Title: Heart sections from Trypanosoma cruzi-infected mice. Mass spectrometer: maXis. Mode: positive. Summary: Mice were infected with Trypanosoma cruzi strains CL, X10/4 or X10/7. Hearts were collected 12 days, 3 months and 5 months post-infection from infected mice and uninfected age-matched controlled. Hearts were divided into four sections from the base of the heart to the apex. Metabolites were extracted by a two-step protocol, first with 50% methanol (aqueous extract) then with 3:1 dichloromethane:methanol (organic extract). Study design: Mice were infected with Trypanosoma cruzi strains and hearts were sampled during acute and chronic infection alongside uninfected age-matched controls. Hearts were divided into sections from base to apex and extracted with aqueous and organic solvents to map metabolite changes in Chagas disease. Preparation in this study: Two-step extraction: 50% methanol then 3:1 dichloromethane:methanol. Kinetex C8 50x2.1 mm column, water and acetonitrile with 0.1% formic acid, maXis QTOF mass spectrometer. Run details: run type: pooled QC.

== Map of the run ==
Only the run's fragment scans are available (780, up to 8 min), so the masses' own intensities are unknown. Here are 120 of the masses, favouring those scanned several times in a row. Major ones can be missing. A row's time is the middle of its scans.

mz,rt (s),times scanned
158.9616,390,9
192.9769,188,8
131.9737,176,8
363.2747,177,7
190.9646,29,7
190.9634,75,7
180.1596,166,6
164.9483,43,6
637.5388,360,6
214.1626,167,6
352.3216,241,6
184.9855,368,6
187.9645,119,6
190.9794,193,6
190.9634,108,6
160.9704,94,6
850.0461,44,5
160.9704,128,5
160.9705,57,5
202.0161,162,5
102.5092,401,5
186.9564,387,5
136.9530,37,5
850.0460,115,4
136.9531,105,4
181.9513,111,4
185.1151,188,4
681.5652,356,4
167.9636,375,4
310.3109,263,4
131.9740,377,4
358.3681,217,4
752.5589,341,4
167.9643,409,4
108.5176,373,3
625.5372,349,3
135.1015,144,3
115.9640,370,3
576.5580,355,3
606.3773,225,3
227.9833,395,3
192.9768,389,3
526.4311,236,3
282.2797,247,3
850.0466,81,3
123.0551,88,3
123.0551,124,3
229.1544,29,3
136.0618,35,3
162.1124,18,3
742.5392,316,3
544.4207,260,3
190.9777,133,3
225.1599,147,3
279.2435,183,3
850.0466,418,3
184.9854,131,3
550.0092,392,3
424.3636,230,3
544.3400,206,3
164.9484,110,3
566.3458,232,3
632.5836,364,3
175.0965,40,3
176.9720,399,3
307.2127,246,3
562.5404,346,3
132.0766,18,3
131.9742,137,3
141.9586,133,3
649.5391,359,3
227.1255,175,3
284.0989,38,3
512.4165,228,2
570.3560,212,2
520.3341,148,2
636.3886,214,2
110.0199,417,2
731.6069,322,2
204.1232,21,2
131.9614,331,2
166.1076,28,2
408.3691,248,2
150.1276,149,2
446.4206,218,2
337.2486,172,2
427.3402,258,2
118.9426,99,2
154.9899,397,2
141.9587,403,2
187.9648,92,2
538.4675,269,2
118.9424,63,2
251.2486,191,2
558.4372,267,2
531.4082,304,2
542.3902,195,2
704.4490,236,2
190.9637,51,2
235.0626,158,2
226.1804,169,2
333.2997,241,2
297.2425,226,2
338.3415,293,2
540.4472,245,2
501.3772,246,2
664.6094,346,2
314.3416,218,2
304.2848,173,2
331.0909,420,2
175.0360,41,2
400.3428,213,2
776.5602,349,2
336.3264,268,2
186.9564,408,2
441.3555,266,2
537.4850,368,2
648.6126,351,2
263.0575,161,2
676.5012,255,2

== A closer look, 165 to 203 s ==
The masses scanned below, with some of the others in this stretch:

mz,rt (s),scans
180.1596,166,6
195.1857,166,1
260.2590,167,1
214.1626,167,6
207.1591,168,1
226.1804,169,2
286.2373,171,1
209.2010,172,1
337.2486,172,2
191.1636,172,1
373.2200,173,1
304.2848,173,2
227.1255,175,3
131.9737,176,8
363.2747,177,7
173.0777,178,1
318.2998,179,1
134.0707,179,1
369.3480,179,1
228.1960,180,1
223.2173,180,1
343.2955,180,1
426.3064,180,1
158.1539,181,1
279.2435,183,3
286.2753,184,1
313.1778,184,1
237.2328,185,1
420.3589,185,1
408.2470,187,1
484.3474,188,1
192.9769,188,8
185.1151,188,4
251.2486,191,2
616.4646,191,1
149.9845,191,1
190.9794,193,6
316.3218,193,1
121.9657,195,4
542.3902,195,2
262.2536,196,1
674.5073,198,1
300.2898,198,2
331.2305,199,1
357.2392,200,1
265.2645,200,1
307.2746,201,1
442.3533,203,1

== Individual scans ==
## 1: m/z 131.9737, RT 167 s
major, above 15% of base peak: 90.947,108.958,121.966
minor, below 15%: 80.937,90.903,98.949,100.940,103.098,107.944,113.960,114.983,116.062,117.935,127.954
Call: Probably not a sample metabolite as such: iron adduct ion, FeC2H6NO2+. Confidence 0.97.

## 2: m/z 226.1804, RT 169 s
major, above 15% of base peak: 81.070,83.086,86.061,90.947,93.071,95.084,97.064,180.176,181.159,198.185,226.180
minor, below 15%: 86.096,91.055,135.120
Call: Ion formula C13H24NO2+; adduct and structure open. Confidence 0.97.
Peak formulas, by exact mass:
  226.180 precursor
  198.185 C12H24NO+ (CO lost)
  181.159 C12H21O+ (CH3NO lost)
  180.176 C12H22N+ (CH2O2 lost)
  97.064 C6H9O+
  95.084 C7H11+
  93.071 C7H9+
  91.055 C7H7+
  86.096 C5H12N+
  86.061 C4H8NO+
  83.086 C6H11+
  81.070 C6H9+

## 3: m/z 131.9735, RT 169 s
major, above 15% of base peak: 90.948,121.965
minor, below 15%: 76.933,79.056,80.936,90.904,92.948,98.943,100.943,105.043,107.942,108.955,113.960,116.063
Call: Probably not a sample metabolite as such: iron adduct ion, FeC2H6NO2+. Confidence 0.97.

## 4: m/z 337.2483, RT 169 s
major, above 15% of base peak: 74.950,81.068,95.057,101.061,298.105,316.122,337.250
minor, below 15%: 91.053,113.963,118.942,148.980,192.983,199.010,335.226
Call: Unassigned.

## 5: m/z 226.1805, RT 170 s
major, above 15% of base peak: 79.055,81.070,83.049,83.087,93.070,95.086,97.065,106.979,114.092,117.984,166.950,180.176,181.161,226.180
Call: Ion formula C13H24NO2+; adduct and structure open.

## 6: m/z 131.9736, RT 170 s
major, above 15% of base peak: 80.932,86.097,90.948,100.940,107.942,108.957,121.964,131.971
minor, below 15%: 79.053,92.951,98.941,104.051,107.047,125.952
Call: Probably not a sample metabolite as such: iron adduct ion, FeC2H6NO2+. This scan alone may not settle the call. Confidence 0.95.

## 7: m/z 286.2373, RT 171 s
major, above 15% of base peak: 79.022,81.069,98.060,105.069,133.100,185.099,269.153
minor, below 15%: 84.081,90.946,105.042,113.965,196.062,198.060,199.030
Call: Ion formula probably C16H32NO3+. Much of the strong signal is not assigned to this ion.

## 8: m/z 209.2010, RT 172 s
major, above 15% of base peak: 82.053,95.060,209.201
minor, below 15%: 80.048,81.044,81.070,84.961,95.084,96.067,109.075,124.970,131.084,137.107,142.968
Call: Ranked ion formulas (unconfirmed): C13H25N2+ 0.73. Top candidate: [M+H]+ of C13H24N2. Assuming C13H25N2+: fragment formulas: 137.107 C8H13N2+, 109.075 C6H9N2+, 95.060 C5H7N2+, 81.070 C6H9+, 81.044 C4H5N2+, 80.048 C5H6N+.

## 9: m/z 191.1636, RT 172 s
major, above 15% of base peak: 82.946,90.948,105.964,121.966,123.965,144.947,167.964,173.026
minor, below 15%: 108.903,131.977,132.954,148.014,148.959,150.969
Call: Unknown.

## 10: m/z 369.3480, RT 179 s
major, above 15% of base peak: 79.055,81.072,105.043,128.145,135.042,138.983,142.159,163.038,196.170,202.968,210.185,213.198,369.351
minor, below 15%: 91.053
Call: Unknown.

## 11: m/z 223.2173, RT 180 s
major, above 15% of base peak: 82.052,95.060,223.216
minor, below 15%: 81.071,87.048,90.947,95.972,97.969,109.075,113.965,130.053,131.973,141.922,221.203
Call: Ion formula probably C14H27N2+.

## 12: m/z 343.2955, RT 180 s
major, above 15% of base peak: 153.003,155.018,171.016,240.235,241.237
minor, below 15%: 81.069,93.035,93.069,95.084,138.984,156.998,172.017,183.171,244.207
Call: Ion formula probably C19H39N2O3+. Much of the strong signal is not assigned to this ion.

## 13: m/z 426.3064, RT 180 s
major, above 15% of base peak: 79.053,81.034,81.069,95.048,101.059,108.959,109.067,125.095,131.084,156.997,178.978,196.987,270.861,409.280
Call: Losses from the precursor: NH3 to 409.280.

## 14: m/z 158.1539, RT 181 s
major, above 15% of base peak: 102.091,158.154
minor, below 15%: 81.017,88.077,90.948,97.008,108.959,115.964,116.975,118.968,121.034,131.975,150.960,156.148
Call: Ion formula probably C9H20NO+. Confidence 0.83.
Peak formulas, by exact mass:
  102.091 C5H12NO+ (C4H8 lost)
  88.077 C4H10NO+ (C5H10 lost)

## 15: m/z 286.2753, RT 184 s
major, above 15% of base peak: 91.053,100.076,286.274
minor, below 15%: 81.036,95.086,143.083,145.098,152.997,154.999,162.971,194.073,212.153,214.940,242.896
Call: Ion formula probably C17H36NO2+.

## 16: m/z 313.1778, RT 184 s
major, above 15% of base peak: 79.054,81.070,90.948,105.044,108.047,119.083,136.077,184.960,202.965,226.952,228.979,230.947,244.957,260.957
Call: Ion formula probably C20H25O3+. The call may need more than this one scan. Much of the strong signal is not assigned to this ion.

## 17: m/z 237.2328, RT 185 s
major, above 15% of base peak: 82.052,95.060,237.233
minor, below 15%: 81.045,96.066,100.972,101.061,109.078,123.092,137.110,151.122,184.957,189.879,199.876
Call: No confident match or formula.

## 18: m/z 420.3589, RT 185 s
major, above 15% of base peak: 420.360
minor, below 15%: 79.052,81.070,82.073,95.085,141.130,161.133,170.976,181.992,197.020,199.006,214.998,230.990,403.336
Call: Not annotated.

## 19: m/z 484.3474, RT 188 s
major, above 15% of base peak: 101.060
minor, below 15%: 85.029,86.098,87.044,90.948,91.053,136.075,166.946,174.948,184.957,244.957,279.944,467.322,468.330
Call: Ranked ion formulas (unconfirmed): C23H50NO9+ 0.23; C27H50NO4S+ 0.13. Losses from the precursor: NH3 to 467.322.

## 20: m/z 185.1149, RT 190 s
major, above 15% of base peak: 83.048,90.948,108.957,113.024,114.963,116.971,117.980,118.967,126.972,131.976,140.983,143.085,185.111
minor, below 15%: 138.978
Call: Unassigned.

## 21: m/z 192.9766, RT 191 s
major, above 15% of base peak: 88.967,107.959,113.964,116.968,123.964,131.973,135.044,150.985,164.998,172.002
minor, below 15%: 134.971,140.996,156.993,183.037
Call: No confident match or formula.

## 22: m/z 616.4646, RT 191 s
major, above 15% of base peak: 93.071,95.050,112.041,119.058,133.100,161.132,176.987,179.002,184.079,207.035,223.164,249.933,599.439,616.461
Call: Losses from the precursor: NH3 to 599.439.

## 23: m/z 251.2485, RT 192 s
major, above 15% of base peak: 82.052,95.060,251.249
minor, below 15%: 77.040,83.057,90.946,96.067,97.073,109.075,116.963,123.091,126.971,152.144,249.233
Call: Ion formula probably C16H31N2+. Confidence 0.68.
Peak formulas, by exact mass:
  251.249 precursor
  152.144 C10H18N+ (C6H13N lost)
  123.091 C7H11N2+
  109.075 C6H9N2+
  95.060 C5H7N2+
  77.040 C6H5+

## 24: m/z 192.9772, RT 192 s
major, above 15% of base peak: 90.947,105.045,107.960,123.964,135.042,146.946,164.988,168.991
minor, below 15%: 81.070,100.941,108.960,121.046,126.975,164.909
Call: Not annotated.

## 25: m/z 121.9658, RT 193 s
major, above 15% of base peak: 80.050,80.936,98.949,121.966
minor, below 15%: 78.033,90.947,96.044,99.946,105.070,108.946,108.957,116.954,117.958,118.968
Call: Likely inorganic or metal-containing ion. This scan alone may not settle the call. Confidence 0.64.

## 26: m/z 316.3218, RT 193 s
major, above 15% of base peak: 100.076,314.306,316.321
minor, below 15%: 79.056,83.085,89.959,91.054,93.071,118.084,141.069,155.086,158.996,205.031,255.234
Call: Ranked ion formulas (unconfirmed): C19H42NO2+ 0.49.

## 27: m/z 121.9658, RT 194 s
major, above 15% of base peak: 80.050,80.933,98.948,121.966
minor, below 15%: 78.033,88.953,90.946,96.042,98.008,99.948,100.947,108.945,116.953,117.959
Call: No confident match or formula.

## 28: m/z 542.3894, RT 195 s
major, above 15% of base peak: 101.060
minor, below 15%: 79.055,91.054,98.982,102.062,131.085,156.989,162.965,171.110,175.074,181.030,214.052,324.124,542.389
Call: Ion formula probably C26H56NO10+. The call may need more than this one scan. Confidence 0.65.
Peak formulas, by exact mass:
  542.389 precursor
  175.074 C11H11O2+
  131.085 C10H11+
  101.060 C5H9O2+
  91.054 C7H7+
  79.055 C6H7+

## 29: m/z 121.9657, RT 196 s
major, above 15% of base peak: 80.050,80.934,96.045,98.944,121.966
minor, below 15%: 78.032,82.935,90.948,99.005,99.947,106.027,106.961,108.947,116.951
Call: No confident match or formula.

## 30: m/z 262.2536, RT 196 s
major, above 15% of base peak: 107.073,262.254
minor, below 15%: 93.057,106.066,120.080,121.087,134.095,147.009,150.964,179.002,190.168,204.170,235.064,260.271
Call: Ion formula probably C18H32N+. Confidence 0.57.
Peak formulas, by exact mass:
  262.254 precursor
  134.095 C9H12N+
  120.080 C8H10N+
  106.066 C7H8N+

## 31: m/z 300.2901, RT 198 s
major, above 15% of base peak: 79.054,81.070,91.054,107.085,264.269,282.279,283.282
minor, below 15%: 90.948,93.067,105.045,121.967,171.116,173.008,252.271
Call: Ion formula C18H38NO2+; adduct and structure open. Confidence 0.99.
Peak formulas, by exact mass:
  282.279 C18H36NO+ (H2O lost)
  264.269 C18H34N+ (2 H2O lost)
  252.271 C17H34N+ (CH4O2 lost)
  107.085 C8H11+
  91.054 C7H7+
  81.070 C6H9+
  79.054 C6H7+

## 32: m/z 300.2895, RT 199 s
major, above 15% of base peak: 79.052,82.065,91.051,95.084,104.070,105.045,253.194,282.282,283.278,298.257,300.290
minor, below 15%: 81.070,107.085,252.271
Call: Ion formula probably C18H38NO2+. Much of the strong signal is not assigned to this ion.

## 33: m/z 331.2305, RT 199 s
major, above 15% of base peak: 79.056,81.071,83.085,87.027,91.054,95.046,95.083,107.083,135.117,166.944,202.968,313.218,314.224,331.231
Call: Ranked ion formulas (unconfirmed): C18H35O3S+ 0.28. Losses from the precursor: H2O to 313.218.

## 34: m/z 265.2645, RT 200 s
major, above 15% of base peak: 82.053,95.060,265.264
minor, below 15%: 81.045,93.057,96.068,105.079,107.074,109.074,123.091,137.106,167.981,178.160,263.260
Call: Ranked ion formulas (unconfirmed): C17H33N2+ 0.67. Top candidate: [M+H]+ of C17H32N2. Assuming C17H33N2+: fragments: 178.160 C12H20N+, 137.106 C8H13N2+, 123.091 C7H11N2+, 109.074 C6H9N2+, 95.060 C5H7N2+, 81.045 C4H5N2+.

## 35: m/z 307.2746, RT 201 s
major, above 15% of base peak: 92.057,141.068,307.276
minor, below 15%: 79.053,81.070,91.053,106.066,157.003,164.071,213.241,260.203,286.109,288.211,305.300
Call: Unassigned.

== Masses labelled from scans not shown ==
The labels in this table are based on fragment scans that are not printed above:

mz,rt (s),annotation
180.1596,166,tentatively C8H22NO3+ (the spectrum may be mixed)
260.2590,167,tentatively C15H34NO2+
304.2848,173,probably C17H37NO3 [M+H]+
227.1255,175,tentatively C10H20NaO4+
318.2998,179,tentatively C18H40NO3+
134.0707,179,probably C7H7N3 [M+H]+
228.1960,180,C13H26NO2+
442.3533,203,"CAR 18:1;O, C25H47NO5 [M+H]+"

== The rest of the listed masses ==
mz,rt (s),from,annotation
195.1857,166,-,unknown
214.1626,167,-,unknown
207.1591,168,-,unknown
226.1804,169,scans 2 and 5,C13H24NO2+
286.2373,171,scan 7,tentatively C16H32NO3+ (the spectrum may be mixed)
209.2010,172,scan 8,unknown
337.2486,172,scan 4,unknown
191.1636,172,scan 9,unknown
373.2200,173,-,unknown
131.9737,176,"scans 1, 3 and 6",probably an iron adduct ion
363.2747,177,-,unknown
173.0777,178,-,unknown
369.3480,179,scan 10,unknown
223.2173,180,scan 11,tentatively C14H27N2+
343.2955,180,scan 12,tentatively C19H39N2O3+ (the spectrum may be mixed)
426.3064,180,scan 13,unknown
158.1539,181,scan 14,tentatively C9H20NO+
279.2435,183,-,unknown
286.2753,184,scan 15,tentatively C17H36NO2+
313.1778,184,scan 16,tentatively C20H25O3+ (the spectrum may be mixed)
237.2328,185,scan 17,unknown
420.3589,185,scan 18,unknown
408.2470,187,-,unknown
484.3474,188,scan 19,unknown
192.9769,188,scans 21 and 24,unknown
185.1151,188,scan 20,unknown
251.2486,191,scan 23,tentatively C16H31N2+
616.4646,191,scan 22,unknown
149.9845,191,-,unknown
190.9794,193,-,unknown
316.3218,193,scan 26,unknown
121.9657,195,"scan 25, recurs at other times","probably an inorganic or metal-containing ion (perhaps background, or a peak's tail)"
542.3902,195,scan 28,tentatively C26H56NO10+
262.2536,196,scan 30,tentatively C18H32N+
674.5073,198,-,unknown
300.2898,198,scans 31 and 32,C18H38NO2+
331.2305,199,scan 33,unknown
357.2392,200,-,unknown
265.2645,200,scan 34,unknown
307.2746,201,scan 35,unknown